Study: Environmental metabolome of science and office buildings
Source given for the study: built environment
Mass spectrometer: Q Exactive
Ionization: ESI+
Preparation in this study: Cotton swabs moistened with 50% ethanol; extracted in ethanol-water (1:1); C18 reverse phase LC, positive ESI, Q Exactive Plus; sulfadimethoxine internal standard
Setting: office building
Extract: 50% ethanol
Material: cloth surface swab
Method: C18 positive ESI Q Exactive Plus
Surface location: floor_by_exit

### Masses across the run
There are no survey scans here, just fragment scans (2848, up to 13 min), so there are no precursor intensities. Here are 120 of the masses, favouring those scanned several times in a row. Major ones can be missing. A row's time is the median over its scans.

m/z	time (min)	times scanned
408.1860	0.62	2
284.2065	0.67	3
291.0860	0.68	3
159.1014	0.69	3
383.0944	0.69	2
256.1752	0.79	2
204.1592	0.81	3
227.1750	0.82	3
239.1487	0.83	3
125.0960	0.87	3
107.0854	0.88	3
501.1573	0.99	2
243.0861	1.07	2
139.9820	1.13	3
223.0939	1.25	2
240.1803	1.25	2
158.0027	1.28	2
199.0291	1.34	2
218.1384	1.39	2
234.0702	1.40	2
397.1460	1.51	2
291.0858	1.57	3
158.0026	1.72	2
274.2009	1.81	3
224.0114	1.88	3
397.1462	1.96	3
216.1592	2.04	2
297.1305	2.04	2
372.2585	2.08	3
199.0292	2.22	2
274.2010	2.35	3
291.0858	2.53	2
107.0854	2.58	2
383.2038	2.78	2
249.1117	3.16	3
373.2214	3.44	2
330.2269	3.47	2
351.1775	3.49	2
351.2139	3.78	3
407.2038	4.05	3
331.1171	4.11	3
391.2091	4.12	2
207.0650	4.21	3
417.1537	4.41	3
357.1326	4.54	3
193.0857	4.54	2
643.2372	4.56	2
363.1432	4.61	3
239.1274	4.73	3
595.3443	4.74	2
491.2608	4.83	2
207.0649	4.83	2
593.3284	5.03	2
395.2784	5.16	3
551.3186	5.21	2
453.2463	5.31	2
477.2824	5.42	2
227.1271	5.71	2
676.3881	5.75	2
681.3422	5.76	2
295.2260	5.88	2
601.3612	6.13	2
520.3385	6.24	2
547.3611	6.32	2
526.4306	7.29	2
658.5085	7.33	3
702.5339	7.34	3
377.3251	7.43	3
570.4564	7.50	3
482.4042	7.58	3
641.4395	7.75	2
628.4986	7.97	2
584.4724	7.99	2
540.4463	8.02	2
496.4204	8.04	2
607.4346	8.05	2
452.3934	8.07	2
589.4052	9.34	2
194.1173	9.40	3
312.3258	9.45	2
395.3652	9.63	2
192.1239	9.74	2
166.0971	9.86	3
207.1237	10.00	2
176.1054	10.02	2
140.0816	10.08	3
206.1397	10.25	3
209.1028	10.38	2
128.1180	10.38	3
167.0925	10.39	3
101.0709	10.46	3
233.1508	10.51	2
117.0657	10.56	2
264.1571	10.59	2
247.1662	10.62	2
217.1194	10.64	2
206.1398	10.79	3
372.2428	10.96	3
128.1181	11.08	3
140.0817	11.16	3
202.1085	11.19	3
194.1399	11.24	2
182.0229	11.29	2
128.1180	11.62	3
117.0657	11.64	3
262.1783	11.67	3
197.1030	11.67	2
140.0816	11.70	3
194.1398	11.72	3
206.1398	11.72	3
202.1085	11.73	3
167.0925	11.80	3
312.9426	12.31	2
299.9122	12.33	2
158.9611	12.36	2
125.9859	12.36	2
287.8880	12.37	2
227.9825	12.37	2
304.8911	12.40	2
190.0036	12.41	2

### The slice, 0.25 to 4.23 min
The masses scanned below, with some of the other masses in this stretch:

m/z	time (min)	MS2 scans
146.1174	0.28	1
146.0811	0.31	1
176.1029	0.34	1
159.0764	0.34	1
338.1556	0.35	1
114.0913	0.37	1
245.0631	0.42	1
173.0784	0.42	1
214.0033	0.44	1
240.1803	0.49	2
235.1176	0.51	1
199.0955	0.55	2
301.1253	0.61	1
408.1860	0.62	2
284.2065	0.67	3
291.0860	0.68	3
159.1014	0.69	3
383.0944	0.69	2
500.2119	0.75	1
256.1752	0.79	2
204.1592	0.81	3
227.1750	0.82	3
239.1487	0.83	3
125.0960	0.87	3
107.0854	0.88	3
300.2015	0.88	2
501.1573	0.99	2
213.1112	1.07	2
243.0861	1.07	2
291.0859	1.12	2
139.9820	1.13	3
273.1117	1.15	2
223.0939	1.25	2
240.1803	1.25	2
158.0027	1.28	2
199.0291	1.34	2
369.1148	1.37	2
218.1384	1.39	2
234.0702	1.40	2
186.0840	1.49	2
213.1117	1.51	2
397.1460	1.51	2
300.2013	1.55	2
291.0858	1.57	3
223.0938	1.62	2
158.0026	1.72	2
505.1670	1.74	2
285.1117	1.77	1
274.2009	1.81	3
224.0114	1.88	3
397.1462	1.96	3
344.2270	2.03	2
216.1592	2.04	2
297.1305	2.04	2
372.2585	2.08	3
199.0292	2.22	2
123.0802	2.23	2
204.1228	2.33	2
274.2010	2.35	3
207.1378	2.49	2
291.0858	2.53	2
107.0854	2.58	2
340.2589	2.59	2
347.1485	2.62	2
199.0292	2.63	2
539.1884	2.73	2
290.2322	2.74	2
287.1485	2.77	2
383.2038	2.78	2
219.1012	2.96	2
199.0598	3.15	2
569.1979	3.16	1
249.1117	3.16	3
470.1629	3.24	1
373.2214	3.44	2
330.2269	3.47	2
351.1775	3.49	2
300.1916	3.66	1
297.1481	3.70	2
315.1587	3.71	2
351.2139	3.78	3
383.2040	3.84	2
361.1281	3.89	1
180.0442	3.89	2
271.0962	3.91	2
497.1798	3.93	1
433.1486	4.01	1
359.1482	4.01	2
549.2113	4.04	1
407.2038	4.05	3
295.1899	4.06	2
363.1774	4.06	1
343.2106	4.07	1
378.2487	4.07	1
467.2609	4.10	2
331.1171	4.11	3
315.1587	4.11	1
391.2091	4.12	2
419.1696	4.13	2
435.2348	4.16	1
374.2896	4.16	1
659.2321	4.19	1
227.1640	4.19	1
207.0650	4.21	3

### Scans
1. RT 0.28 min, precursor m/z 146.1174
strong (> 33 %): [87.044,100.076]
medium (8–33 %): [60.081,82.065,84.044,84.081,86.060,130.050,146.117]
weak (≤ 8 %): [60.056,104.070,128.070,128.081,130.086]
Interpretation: Composition C7H16NO2+; not identified further. Confidence 1.00.
Possible structures for C7H16NO2 [M]+ (probability): 40% Acetylcholine, CC(=O)OCC[N+](C)(C)C | 13% Deoxycarnitine, C[N+](C)(C)CCCC(=O)O | 47% not listed
Fragment ions: m/z 60.081 C3H10N+ (C4H6O2 lost) | m/z 82.065 C5H8N+ | m/z 84.044 C4H6NO+ | m/z 84.081 C5H10N+ (C2H6O2 lost) | m/z 86.060 C4H8NO+ (C3H8O lost) | m/z 87.044 C4H7O2+ (C3H9N lost) | m/z 100.076 C5H10NO+ (C2H6O lost) | m/z 104.070 C4H10NO2+ (C3H6 lost) | m/z 130.086 C6H12NO2+ (CH4 lost) | m/z 146.117 C7H16NO2+ (precursor)

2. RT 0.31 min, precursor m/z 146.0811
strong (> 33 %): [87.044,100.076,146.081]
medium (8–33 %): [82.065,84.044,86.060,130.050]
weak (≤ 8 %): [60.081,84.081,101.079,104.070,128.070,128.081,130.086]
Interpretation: C6H12NO3+; most likely C6H11NO3 as [M+H]+. No structure assigned. Confidence 0.96. Likely class: Carboxylic acids and derivatives.
Possible structures for C6H11NO3 [M+H]+ (probability): 11% CN1CC(O)CC1C(=O)O | 3% O=C(O)C1CCC(O)CN1 | 86% not listed
Fragment ions: m/z 82.065 C5H8N+ (CH2O2 + H2O lost) | m/z 84.044 C4H6NO+ (C2H6O2 lost) | m/z 84.081 C5H10N+ (CH2O3 lost) | m/z 86.060 C4H8NO+ (C2H4O2 lost) | m/z 87.044 C4H7O2+ (C2H5NO lost) | m/z 100.076 C5H10NO+ (CH2O2 lost) | m/z 104.070 C4H10NO2+ (C2H2O lost) | m/z 128.070 C6H10NO2+ (H2O lost) | m/z 130.050 C5H8NO3+ (CH4 lost) | m/z 146.081 C6H12NO3+ (precursor)

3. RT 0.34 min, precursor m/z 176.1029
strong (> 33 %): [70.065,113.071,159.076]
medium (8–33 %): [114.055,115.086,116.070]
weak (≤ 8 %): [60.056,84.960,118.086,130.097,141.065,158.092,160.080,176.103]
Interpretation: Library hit: Citrulline; C6H13N3O3; [M+H]+; NC(=O)NCCCC(N)C(=O)O.
Fragment ions: m/z 70.065 C4H8N+ | m/z 113.071 C5H9N2O+ (CH5NO2 lost) | m/z 114.055 C5H8NO2+ (CH6N2O lost) | m/z 115.086 C5H11N2O+ (CH3NO2 lost) | m/z 116.070 C5H10NO2+ from *CCCC(N)C(=O)O | m/z 130.097 C5H12N3O+ (CH2O2 lost) | m/z 141.065 C6H9N2O2+ (H2O + NH3 lost) | m/z 159.076 C6H11N2O3+ (NH3 lost) | m/z 176.103 C6H14N3O3+ (precursor)

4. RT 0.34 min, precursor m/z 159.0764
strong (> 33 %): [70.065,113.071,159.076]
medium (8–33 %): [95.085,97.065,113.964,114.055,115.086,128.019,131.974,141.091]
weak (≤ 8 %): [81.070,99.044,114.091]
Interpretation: Appears at about the same time as scan 3, and together they fit one molecule, C6H13N3O3, as [M+H]+ there and [M+H-NH3]+ here. That would make the ion C6H11N2O3+.
Fragment ions: m/z 70.065 C4H8N+ (C2H3NO3 lost) | m/z 99.044 C5H7O2+ (CH4N2O lost) | m/z 113.071 C5H9N2O+ (CH2O2 lost) | m/z 114.055 C5H8NO2+ (CH3NO lost) | m/z 115.086 C5H11N2O+ (CO2 lost) | m/z 159.076 C6H11N2O3+ (precursor)

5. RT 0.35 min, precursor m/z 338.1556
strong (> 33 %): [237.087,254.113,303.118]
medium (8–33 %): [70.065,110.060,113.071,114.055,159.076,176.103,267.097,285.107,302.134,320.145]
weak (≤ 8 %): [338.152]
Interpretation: C12H24N3O8+; most likely C12H23N3O8 as [M+H]+. No structure assigned. Confidence 1.00. Likely class: Carboxylic acids and derivatives.
Possible structures for C12H23N3O8 [M+H]+ (probability): 12% NC(=O)NCCCC(NCC(=O)C(O)C(O)C(O)CO)C(=O)O (in silico) | 3% NC(=O)NCCCC(NCC1(O)OC(CO)C(O)C1O)C(=O)O (in silico) | 85% not listed
Fragment ions: m/z 70.065 C4H8N+ | m/z 110.060 C6H8NO+ | m/z 113.071 C5H9N2O+ | m/z 114.055 C5H8NO2+ | m/z 159.076 C6H11N2O3+ | m/z 176.103 C6H14N3O3+ | m/z 237.087 C11H13N2O4+ | m/z 254.113 C11H16N3O4+ | m/z 267.097 C12H15N2O5+ | m/z 285.107 C12H17N2O6+ (2 H2O + NH3 lost) | m/z 302.134 C12H20N3O6+ (2 H2O lost) | m/z 303.118 C12H19N2O7+ (H2O + NH3 lost) | m/z 320.145 C12H22N3O7+ (H2O lost) | m/z 338.152 C12H24N3O8+ (precursor)

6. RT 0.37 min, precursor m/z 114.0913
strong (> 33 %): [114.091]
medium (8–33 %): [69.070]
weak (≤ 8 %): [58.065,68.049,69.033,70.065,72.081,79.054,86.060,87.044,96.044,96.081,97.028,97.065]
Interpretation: Composition C6H12NO+; not identified further. Confidence 1.00.
Fragment ions: m/z 58.065 C3H8N+ (C3H4O lost) | m/z 68.049 C4H6N+ (C2H6O lost) | m/z 69.033 C4H5O+ (C2H7N lost) | m/z 69.070 C5H9+ (CH3NO lost) | m/z 70.065 C4H8N+ (C2H4O lost) | m/z 72.081 C4H10N+ (C2H2O lost) | m/z 79.054 C6H7+ (H2O + NH3 lost) | m/z 86.060 C4H8NO+ (C2H4 lost) | m/z 96.081 C6H10N+ (H2O lost) | m/z 97.065 C6H9O+ (NH3 lost) | m/z 114.091 C6H12NO+ (precursor)

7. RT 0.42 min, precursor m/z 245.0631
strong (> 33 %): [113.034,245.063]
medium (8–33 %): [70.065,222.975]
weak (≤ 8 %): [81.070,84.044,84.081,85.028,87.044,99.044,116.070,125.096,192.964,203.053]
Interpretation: Fragments with one fitting formula: 113.034 C4H5N2O2+, 99.044 C5H7O2+, 87.044 C4H7O2+, 81.070 C6H9+, 70.065 C4H8N+.

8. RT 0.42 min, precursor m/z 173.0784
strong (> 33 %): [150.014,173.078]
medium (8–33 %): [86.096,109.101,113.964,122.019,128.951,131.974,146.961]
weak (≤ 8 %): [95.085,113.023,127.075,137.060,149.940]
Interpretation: Fragments with one fitting formula: 113.023 C5H5O3+.

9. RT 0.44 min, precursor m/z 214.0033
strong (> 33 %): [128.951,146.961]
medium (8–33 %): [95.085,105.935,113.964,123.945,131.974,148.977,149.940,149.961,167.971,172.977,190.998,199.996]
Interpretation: Likely inorganic or metal-containing ion. Confidence 0.80.

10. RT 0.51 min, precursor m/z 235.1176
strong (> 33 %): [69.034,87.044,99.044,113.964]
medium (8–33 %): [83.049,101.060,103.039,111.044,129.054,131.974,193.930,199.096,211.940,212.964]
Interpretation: Composition C10H19O6+; not identified further. Confidence 0.99.
Possible structures for C10H18O6 [M+H]+ (probability): 11% OCCOC1COC2C(OCCO)COC12 | 7% CC1OCC(O)C(C2OC(C)OCC2O)O1 | 82% not listed
Fragment ions: m/z 69.034 C4H5O+ | m/z 83.049 C5H7O+ | m/z 87.044 C4H7O2+ | m/z 99.044 C5H7O2+ | m/z 101.060 C5H9O2+ | m/z 103.039 C4H7O3+ | m/z 111.044 C6H7O2+ | m/z 129.054 C6H9O3+ | m/z 199.096 C10H15O4+ (2 H2O lost)

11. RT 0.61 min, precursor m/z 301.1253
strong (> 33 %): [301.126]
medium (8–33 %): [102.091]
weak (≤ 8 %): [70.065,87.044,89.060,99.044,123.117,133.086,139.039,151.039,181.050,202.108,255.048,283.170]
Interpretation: Best ion formula, uncertain: C12H22NaO7+. This ion alone may not settle the call. Confidence 0.67.
Fragment ions: m/z 87.044 C4H7O2+ | m/z 89.060 C4H9O2+ | m/z 99.044 C5H7O2+ | m/z 123.117 C9H15+ | m/z 133.086 C6H13O3+ | m/z 139.039 C7H7O3+ | m/z 151.039 C8H7O3+ | m/z 181.050 C9H9O4+ | m/z 301.126 C12H22NaO7+ (precursor)

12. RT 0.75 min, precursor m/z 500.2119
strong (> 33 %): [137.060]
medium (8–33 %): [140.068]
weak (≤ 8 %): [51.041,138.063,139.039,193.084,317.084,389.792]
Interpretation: C23H34NO11+; most likely C23H30O11 as [M+NH4]+. No structure assigned. Confidence 0.97.
Possible structures for C23H30O11 [M+NH4]+ (probability): 12% Hovetrichoside A, COc1cc(C(CO)C(OC2OC(CO)C(O)C(O)C2O)c2ccc(O)c(OC)c2)ccc1O | 11% COc1cc(C(CO)C(O)c2ccc(OC3OC(CO)C(O)C(O)C3O)c(OC)c2)ccc1O | 77% not listed
Fragment ions: m/z 137.060 C8H9O2+

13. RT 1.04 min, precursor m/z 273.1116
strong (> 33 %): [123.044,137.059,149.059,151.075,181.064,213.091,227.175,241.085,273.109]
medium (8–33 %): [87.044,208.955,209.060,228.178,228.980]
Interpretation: C16H17O4+; most likely C16H16O4 as [M+H]+. No structure assigned. Confidence 0.94.
Possible structures for C16H16O4 [M+H]+ (probability): 7% COc1cc(C=Cc2cccc(OC)c2O)ccc1O | 6% 3,3'-dimethoxystilbene-4,4'-diol, COc1cc(C=Cc2ccc(O)c(OC)c2)ccc1O | 87% not listed
Fragment ions: m/z 87.044 C4H7O2+ | m/z 123.044 C7H7O2+ | m/z 137.059 C8H9O2+ | m/z 149.059 C9H9O2+ | m/z 151.075 C9H11O2+ | m/z 181.064 C13H9O+ (C3H8O3 lost) | m/z 209.060 C14H9O2+ | m/z 213.091 C14H13O2+ (C2H4O2 lost) | m/z 241.085 C15H13O3+ (CH4O lost) | m/z 273.109 C16H17O4+ (precursor)

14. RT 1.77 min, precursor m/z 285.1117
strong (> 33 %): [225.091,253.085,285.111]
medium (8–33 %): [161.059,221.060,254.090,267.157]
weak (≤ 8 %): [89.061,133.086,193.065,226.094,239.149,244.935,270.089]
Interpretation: Composition C17H17O4+; not identified further. Confidence 1.00.
Fragment ions: m/z 161.059 C10H9O2+ | m/z 193.065 C14H9O+ (C3H8O3 lost) | m/z 221.060 C15H9O2+ | m/z 225.091 C15H13O2+ (C2H4O2 lost) | m/z 253.085 C16H13O3+ (CH4O lost) | m/z 285.111 C17H17O4+ (precursor)

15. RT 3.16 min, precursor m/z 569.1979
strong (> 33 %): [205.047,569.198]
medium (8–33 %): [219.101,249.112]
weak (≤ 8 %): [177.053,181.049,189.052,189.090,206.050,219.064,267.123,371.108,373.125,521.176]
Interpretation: C28H34NaO11+; most likely C28H34O11 as [M+Na]+. No structure assigned. Confidence 0.99.
Fragment ions: m/z 205.047 C9H10NaO4+ | m/z 219.101 C13H15O3+ | m/z 249.112 C14H17O4+ | m/z 569.198 C28H34NaO11+ (precursor)

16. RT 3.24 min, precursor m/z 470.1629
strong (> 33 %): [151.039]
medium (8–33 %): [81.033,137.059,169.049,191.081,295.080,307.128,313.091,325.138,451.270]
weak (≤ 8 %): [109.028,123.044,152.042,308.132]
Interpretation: Fragments with one fitting formula: 169.049 C8H9O4+, 123.044 C7H7O2+, 109.028 C6H5O2+, 81.033 C5H5O+.

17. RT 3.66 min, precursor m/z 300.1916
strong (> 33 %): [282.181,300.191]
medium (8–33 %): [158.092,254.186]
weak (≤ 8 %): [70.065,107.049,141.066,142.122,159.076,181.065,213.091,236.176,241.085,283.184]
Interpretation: C14H26N3O4+; most likely C14H25N3O4 as [M+H]+. No structure assigned. Confidence 0.73.
Fragment ions: m/z 70.065 C4H8N+ | m/z 107.049 C7H7O+ | m/z 141.066 C6H9N2O2+ | m/z 142.122 C8H16NO+ | m/z 158.092 C6H12N3O2+ | m/z 159.076 C6H11N2O3+ | m/z 236.176 C13H22N3O+ (CH2O2 + H2O lost) | m/z 254.186 C13H24N3O2+ (CH2O2 lost) | m/z 282.181 C14H24N3O3+ (H2O lost) | m/z 300.191 C14H26N3O4+ (precursor)

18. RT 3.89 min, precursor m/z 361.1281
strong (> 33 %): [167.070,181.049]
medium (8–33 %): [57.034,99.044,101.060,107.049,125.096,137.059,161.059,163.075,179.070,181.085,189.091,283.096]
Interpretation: C19H21O7+; most likely C19H20O7 as [M+H]+. No structure assigned. Confidence 0.91.
Possible structures for C19H20O7 [M+H]+ (probability): 15% COc1cc(C2Oc3c(OC)cc(C=O)cc3C2CO)cc(OC)c1O | 85% not listed
Fragment ions: m/z 57.034 C3H5O+ | m/z 99.044 C5H7O2+ | m/z 101.060 C5H9O2+ | m/z 107.049 C7H7O+ | m/z 125.096 C8H13O+ | m/z 137.059 C8H9O2+ | m/z 161.059 C10H9O2+ | m/z 163.075 C10H11O2+ | m/z 167.070 C9H11O3+ | m/z 179.070 C10H11O3+ | m/z 181.049 C9H9O4+ | m/z 181.085 C10H13O3+ | m/z 189.091 C12H13O2+ | m/z 283.096 C17H15O4+ (C2H6O3 lost)

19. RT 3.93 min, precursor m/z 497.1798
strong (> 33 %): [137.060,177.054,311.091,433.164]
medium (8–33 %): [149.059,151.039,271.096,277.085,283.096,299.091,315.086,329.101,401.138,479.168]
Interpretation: Composition C27H29O9+; not identified further. Confidence 0.95.
Fragment ions: m/z 137.060 C8H9O2+ | m/z 149.059 C9H9O2+ | m/z 151.039 C8H7O3+ | m/z 177.054 C10H9O3+ | m/z 271.096 C16H15O4+ | m/z 277.085 C18H13O3+ | m/z 283.096 C17H15O4+ | m/z 299.091 C17H15O5+ | m/z 311.091 C18H15O5+ | m/z 315.086 C17H15O6+ | m/z 329.101 C18H17O6+ | m/z 401.138 C25H21O5+ | m/z 433.164 C26H25O6+ (CH2O2 + H2O lost) | m/z 479.168 C27H27O8+ (H2O lost)

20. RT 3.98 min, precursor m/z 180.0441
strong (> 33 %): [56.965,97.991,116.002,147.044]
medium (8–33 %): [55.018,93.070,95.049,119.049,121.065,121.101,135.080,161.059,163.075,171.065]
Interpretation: Fragments with one fitting formula: 55.018 C3H3O+.

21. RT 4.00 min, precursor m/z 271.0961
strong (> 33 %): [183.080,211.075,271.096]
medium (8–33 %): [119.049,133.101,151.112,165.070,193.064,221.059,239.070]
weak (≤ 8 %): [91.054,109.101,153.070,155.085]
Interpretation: Tentatively COc1cc(C=Cc2ccc(O)c(C=O)c2)ccc1O or a related isomer (C16H14O4, [M+H]+). Confidence 0.51. Likely class: Stilbenes.
Possible structures for C16H14O4 [M+H]+ (probability): 12% COc1cc(C=Cc2ccc(O)c(C=O)c2)ccc1O | 5% COc1cc(C=Cc2ccc(O)cc2)cc(C=O)c1O (in silico) | 83% not listed
Fragment ions: m/z 91.054 C7H7+ | m/z 119.049 C8H7O+ | m/z 153.070 C12H9+ | m/z 155.085 C12H11+ | m/z 165.070 C13H9+ | m/z 183.080 C13H11O+ (C3H4O3 lost) | m/z 193.064 C14H9O+ (C2H6O3 lost) | m/z 211.075 C14H11O2+ (C2H4O2 lost) | m/z 221.059 C15H9O2+ | m/z 239.070 C15H11O3+ (CH4O lost) | m/z 271.096 C16H15O4+ (precursor)

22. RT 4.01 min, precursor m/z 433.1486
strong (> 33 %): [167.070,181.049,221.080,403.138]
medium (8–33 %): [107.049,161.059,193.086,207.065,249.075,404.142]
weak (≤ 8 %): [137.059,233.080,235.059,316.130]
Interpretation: Composition C22H25O9+; not identified further. Confidence 0.96.
Fragment ions: m/z 107.049 C7H7O+ | m/z 137.059 C8H9O2+ | m/z 161.059 C10H9O2+ | m/z 167.070 C9H11O3+ | m/z 181.049 C9H9O4+ | m/z 193.086 C11H13O3+ | m/z 207.065 C11H11O4+ | m/z 221.080 C12H13O4+ | m/z 233.080 C13H13O4+ | m/z 235.059 C12H11O5+ | m/z 249.075 C13H13O5+ | m/z 403.138 C21H23O8+ (CH2O lost)

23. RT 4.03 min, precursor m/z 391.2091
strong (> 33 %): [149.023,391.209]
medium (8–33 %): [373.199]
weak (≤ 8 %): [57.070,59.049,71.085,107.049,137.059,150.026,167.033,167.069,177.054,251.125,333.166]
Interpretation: Best ion formula, uncertain: C20H32NaO6+. Confidence 0.67.
Fragment ions: m/z 57.070 C4H9+ | m/z 59.049 C3H7O+ | m/z 71.085 C5H11+ | m/z 107.049 C7H7O+ | m/z 137.059 C8H9O2+ | m/z 149.023 C8H5O3+ | m/z 167.033 C8H7O4+ | m/z 167.069 C9H11O3+ | m/z 177.054 C10H9O3+ | m/z 251.125 C12H20NaO4+ | m/z 333.166 C17H26NaO5+ (C3H6O lost) | m/z 391.209 C20H32NaO6+ (precursor)

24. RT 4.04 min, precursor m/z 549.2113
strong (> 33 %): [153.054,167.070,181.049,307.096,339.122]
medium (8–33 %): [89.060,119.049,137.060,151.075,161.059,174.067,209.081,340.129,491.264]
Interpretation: Best ion formula, uncertain: C31H33O9+. Confidence 0.74.
Fragment ions: m/z 119.049 C8H7O+ | m/z 137.060 C8H9O2+ | m/z 151.075 C9H11O2+ | m/z 153.054 C8H9O3+ | m/z 161.059 C10H9O2+ | m/z 167.070 C9H11O3+ | m/z 174.067 C11H10O2+• | m/z 181.049 C9H9O4+ | m/z 209.081 C11H13O4+ | m/z 307.096 C19H15O4+ | m/z 339.122 C20H19O5+

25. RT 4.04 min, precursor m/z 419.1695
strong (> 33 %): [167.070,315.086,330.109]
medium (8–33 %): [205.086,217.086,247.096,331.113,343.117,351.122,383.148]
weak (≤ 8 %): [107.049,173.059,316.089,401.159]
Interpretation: Likely syringaresinol, COc1cc(C2OCC3C(c4cc(OC)c(O)c(OC)c4)OCC23)cc(OC)c1O or a close isomer (C22H26O8, [M+H]+). Confidence 0.80.
Possible structures for C22H26O8 [M+H]+ (probability): 34% syringaresinol, COc1cc(C2OCC3C(c4cc(OC)c(O)c(OC)c4)OCC23)cc(OC)c1O | 66% not listed
Fragment ions: m/z 107.049 C7H7O+ | m/z 167.070 C9H11O3+ | m/z 173.059 C11H9O2+ | m/z 205.086 C12H13O3+ | m/z 217.086 C13H13O3+ | m/z 247.096 C14H15O4+ | m/z 315.086 C17H15O6+ | m/z 330.109 C18H18O6+• | m/z 343.117 C19H19O6+ (C3H8O2 lost) | m/z 351.122 C21H19O5+ | m/z 383.148 C22H23O6+ (2 H2O lost) | m/z 401.159 C22H25O7+ (H2O lost)

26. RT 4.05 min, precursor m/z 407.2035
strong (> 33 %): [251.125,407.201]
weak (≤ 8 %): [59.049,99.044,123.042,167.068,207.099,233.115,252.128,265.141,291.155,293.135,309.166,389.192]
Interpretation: Best ion formula, uncertain: C20H32NaO7+. This scan alone may not settle the call. Confidence 0.79.
Fragment ions: m/z 59.049 C3H7O+ | m/z 167.068 C7H12NaO3+ | m/z 233.115 C12H18NaO3+ | m/z 251.125 C12H20NaO4+ | m/z 265.141 C13H22NaO4+ | m/z 293.135 C14H22NaO5+ | m/z 309.166 C15H26NaO5+ (C5H6O2 lost) | m/z 389.192 C20H30NaO6+ (H2O lost) | m/z 407.201 C20H32NaO7+ (precursor)

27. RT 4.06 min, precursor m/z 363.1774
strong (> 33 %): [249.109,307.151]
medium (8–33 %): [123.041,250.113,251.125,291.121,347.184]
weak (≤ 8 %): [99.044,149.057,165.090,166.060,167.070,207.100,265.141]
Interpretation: Best ion formula, uncertain: C18H28NaO6+. Confidence 0.59.
Fragment ions: m/z 99.044 C5H7O2+ | m/z 123.041 C5H8NaO2+ | m/z 149.057 C7H10NaO2+ | m/z 165.090 C10H13O2+ | m/z 167.070 C9H11O3+ | m/z 207.100 C10H16NaO3+ | m/z 249.109 C12H18NaO4+ | m/z 251.125 C12H20NaO4+ | m/z 265.141 C13H22NaO4+ (C5H6O2 lost) | m/z 291.121 C14H20NaO5+ (C4H8O lost) | m/z 307.151 C15H24NaO5+ (C3H4O lost)

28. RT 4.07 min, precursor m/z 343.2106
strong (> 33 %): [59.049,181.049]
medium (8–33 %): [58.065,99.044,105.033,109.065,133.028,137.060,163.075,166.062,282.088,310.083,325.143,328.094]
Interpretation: Likely metal adduct ion. Confidence 0.51.

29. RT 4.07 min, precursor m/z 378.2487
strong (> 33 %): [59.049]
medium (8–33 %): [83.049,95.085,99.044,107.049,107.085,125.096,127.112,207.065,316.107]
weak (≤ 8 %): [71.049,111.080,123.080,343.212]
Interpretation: C18H36NO7+; most likely C18H32O7 as [M+NH4]+. No structure assigned. Confidence 0.96.
Fragment ions: m/z 59.049 C3H7O+ | m/z 71.049 C4H7O+ | m/z 83.049 C5H7O+ | m/z 95.085 C7H11+ | m/z 99.044 C5H7O2+ | m/z 107.049 C7H7O+ | m/z 107.085 C8H11+ | m/z 111.080 C7H11O+ | m/z 123.080 C8H11O+ | m/z 125.096 C8H13O+ | m/z 127.112 C8H15O+ | m/z 207.065 C11H11O4+

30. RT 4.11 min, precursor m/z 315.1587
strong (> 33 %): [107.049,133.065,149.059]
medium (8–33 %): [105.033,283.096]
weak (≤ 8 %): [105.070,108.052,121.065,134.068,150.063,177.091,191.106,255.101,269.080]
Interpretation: Likely Platyphyllonol, O=C(CCc1ccc(O)cc1)CC(O)CCc1ccc(O)cc1 or a close isomer (C19H22O4, [M+H]+). Confidence 0.83. Likely class: Diarylheptanoids.
Possible structures for C19H22O4 [M+H]+ (probability): 18% Platyphyllonol, O=C(CCc1ccc(O)cc1)CC(O)CCc1ccc(O)cc1 | 82% not listed
Fragment ions: m/z 105.033 C7H5O+ | m/z 107.049 C7H7O+ | m/z 133.065 C9H9O+ | m/z 149.059 C9H9O2+ | m/z 177.091 C11H13O2+ | m/z 191.106 C12H15O2+

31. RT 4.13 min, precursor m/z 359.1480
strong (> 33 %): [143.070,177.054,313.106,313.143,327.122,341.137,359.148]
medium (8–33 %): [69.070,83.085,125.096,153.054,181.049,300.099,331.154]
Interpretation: Tentatively COc1cc(-c2cc3cc(CCCO)cc(OC)c3o2)cc(OC)c1O or a related isomer (C20H22O6, [M+H]+). Confidence 0.51.
Possible structures for C20H22O6 [M+H]+ (probability): 39% COc1cc(-c2cc3cc(CCCO)cc(OC)c3o2)cc(OC)c1O | 61% not listed
Fragment ions: m/z 69.070 C5H9+ | m/z 83.085 C6H11+ | m/z 125.096 C8H13O+ | m/z 143.070 C7H11O3+ | m/z 153.054 C8H9O3+ | m/z 177.054 C10H9O3+ | m/z 181.049 C9H9O4+ | m/z 300.099 C17H16O5+• | m/z 313.106 C18H17O5+ (C2H6O lost) | m/z 313.143 C19H21O4+ (CH2O2 lost) | m/z 327.122 C19H19O5+ (CH4O lost) | m/z 331.154 C19H23O5+ (CO lost) | m/z 341.137 C20H21O5+ (H2O lost) | m/z 359.148 C20H23O6+ (precursor)

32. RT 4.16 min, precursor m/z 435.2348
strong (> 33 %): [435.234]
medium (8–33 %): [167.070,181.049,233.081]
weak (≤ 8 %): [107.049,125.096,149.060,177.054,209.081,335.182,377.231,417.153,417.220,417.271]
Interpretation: Best ion formula, uncertain: C22H36NaO7+. Confidence 0.56.
Fragment ions: m/z 107.049 C7H7O+ | m/z 125.096 C8H13O+ | m/z 149.060 C9H9O2+ | m/z 167.070 C9H11O3+ | m/z 177.054 C10H9O3+ | m/z 181.049 C9H9O4+ | m/z 209.081 C11H13O4+ | m/z 233.081 C13H13O4+ | m/z 335.182 C17H28NaO5+ | m/z 377.231 C22H33O5+ | m/z 435.234 C22H36NaO7+ (precursor)

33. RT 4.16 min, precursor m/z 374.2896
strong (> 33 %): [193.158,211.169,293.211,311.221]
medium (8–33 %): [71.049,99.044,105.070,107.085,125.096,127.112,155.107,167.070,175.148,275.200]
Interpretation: Composition C20H40NO5+; not identified further. This scan alone may not settle the call. Confidence 0.91.
Fragment ions: m/z 71.049 C4H7O+ | m/z 99.044 C5H7O2+ | m/z 105.070 C8H9+ | m/z 107.085 C8H11+ | m/z 125.096 C8H13O+ | m/z 127.112 C8H15O+ | m/z 155.107 C9H15O2+ | m/z 167.070 C9H11O3+ | m/z 175.148 C13H19+ | m/z 193.158 C13H21O+ | m/z 211.169 C13H23O2+ | m/z 275.200 C18H27O2+ | m/z 293.211 C18H29O3+ | m/z 311.221 C18H31O4+

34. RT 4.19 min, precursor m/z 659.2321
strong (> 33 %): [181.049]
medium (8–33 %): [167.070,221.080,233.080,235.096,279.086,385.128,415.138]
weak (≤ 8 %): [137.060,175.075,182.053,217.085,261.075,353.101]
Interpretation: C33H39O14+; most likely C33H38O14 as [M+H]+. No structure assigned. Confidence 0.98. Likely class: Furanoid lignans.
Fragment ions: m/z 137.060 C8H9O2+ | m/z 167.070 C9H11O3+ | m/z 175.075 C11H11O2+ | m/z 181.049 C9H9O4+ | m/z 217.085 C13H13O3+ | m/z 221.080 C12H13O4+ | m/z 233.080 C13H13O4+ | m/z 235.096 C13H15O4+ | m/z 261.075 C14H13O5+ | m/z 279.086 C14H15O6+ | m/z 353.101 C20H17O6+ | m/z 385.128 C21H21O7+ | m/z 415.138 C22H23O8+

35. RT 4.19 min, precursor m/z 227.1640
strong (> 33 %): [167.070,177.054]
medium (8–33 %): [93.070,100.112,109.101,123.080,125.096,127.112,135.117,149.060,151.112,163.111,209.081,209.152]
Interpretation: C13H23O3+; most likely C13H22O3 as [M+H]+. No structure assigned. Confidence 0.92.
Fragment ions: m/z 93.070 C7H9+ | m/z 109.101 C8H13+ | m/z 123.080 C8H11O+ | m/z 125.096 C8H13O+ | m/z 127.112 C8H15O+ | m/z 135.117 C10H15+ (C3H8O3 lost) | m/z 151.112 C10H15O+ (C3H8O2 lost) | m/z 163.111 C11H15O+

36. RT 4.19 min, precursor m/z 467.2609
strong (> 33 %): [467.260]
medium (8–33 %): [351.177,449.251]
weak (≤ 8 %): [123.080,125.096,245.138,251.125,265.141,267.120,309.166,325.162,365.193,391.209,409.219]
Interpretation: C23H40NaO8+; most likely C23H40O8 as [M+Na]+. No structure assigned. Confidence 0.77.
Fragment ions: m/z 123.080 C8H11O+ | m/z 125.096 C8H13O+ | m/z 245.138 C12H21O5+ | m/z 251.125 C12H20NaO4+ | m/z 265.141 C13H22NaO4+ | m/z 267.120 C12H20NaO5+ | m/z 309.166 C15H26NaO5+ | m/z 325.162 C15H26NaO6+ | m/z 351.177 C17H28NaO6+ | m/z 365.193 C18H30NaO6+ | m/z 391.209 C20H32NaO6+ (C3H8O2 lost) | m/z 409.219 C20H34NaO7+ (C3H6O lost) | m/z 449.251 C23H38NaO7+ (H2O lost) | m/z 467.260 C23H40NaO8+ (precursor)

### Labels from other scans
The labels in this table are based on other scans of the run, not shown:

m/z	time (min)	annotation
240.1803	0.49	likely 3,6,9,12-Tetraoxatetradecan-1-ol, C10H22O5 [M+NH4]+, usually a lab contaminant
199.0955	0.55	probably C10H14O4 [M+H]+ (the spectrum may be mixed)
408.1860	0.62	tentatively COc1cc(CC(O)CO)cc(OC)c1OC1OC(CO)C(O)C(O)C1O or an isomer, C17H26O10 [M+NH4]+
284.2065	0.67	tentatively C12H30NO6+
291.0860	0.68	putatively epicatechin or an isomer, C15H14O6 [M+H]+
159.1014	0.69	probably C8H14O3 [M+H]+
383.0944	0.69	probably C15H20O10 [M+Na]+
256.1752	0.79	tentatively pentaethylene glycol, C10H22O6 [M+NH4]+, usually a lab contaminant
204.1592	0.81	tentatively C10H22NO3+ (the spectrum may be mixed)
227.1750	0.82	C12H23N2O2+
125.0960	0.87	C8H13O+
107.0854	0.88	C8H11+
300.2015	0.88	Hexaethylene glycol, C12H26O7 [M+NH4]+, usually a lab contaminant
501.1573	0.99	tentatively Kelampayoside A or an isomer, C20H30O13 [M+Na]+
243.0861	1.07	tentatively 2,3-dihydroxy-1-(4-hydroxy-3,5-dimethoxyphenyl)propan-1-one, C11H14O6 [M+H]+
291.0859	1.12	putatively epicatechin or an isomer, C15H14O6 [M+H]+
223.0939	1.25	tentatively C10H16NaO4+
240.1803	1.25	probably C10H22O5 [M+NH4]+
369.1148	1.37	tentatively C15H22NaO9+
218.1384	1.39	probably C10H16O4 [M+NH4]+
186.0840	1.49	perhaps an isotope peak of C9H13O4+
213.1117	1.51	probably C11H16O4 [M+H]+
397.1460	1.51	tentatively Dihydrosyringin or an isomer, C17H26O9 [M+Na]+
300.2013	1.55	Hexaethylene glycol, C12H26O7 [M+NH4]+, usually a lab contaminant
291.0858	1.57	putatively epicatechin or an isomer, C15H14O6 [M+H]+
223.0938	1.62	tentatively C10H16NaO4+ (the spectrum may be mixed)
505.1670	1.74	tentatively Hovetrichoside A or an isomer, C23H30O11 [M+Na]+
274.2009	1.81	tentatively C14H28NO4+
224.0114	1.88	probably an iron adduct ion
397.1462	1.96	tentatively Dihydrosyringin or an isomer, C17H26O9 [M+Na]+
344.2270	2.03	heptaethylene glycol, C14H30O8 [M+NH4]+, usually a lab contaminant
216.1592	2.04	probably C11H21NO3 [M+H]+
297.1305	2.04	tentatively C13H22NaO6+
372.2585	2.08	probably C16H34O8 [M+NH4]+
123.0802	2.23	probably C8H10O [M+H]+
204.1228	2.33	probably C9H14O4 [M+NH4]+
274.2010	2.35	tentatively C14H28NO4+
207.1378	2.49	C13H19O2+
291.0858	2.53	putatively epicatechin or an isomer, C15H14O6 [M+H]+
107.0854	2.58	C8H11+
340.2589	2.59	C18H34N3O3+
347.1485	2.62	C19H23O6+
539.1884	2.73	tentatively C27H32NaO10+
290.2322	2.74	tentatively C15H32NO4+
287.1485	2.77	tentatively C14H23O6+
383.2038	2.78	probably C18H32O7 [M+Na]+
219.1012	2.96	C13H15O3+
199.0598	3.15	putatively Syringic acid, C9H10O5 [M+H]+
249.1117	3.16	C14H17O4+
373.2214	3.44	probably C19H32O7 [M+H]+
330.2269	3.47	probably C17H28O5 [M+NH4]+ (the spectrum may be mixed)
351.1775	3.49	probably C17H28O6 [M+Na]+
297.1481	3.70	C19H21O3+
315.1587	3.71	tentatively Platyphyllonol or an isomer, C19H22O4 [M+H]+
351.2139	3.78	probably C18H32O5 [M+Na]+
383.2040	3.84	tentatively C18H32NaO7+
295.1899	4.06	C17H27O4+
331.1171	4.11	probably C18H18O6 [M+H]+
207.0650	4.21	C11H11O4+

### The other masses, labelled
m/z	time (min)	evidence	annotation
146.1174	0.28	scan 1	C7H16NO2+
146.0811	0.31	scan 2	probably C6H11NO3 [M+H]+
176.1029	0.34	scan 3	putatively Citrulline, C6H13N3O3 [M+H]+
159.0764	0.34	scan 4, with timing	probably [M+H-NH3]+ of the molecule that gives 176.1029 (putatively Citrulline)
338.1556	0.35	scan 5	probably C12H23N3O8 [M+H]+
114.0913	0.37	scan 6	C6H12NO+
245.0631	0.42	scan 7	unassigned
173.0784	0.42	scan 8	unassigned
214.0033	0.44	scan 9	probably an inorganic or metal-containing ion
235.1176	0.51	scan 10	C10H19O6+
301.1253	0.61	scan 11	tentatively C12H22NaO7+
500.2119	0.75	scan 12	probably C23H30O11 [M+NH4]+
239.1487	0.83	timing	probably [M+H]+ of the molecule that gives 256.1752 (tentatively pentaethylene glycol), usually a lab contaminant
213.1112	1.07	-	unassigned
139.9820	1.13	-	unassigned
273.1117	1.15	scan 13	probably C16H16O4 [M+H]+
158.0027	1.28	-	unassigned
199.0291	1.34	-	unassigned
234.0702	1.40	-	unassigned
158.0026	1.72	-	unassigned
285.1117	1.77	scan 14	C17H17O4+
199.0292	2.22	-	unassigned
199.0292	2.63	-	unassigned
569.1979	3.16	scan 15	probably C28H34O11 [M+Na]+
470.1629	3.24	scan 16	unassigned
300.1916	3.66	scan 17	probably C14H25N3O4 [M+H]+
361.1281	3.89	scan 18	probably C19H20O7 [M+H]+
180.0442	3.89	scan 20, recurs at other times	unassigned (perhaps background, or a peak's tail)
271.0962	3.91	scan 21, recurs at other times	tentatively COc1cc(C=Cc2ccc(O)c(C=O)c2)ccc1O or an isomer, C16H14O4 [M+H]+ (perhaps background, or a peak's tail)
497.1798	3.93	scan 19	C27H29O9+
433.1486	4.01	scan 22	C22H25O9+
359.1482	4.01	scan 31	tentatively COc1cc(-c2cc3cc(CCCO)cc(OC)c3o2)cc(OC)c1O or an isomer, C20H22O6 [M+H]+
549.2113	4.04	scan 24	tentatively C31H33O9+
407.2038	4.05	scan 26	tentatively C20H32NaO7+
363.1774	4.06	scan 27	tentatively C18H28NaO6+
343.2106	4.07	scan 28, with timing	probably [M+H-H2O]+ of the molecule that gives 378.2487 (C18H32O7)
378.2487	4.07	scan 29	probably C18H32O7 [M+NH4]+
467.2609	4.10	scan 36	probably C23H40O8 [M+Na]+
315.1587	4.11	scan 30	likely Platyphyllonol or an isomer, C19H22O4 [M+H]+
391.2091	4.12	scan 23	tentatively C20H32NaO6+
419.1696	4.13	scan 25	likely syringaresinol or an isomer, C22H26O8 [M+H]+
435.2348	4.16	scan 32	tentatively C22H36NaO7+
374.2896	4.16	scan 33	probably C20H40NO5+
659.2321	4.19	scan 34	probably C33H38O14 [M+H]+
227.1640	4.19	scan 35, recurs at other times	probably C13H22O3 [M+H]+ (perhaps background, or a peak's tail)

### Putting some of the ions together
- At 0.34 min, 2 masses probably come from one molecule, putatively Citrulline (C6H13N3O3): 176.1029 [M+H]+ and 159.0764 [M+H-NH3]+.
- At 0.79 min, 2 masses probably come from one molecule, tentatively pentaethylene glycol (C10H22O6), usually a lab contaminant: 256.1752 [M+NH4]+ and 239.1487 [M+H]+.
- At 4.07 min, 2 masses probably come from one molecule, C18H32O7: 378.2487 [M+NH4]+ and 343.2106 [M+H-H2O]+.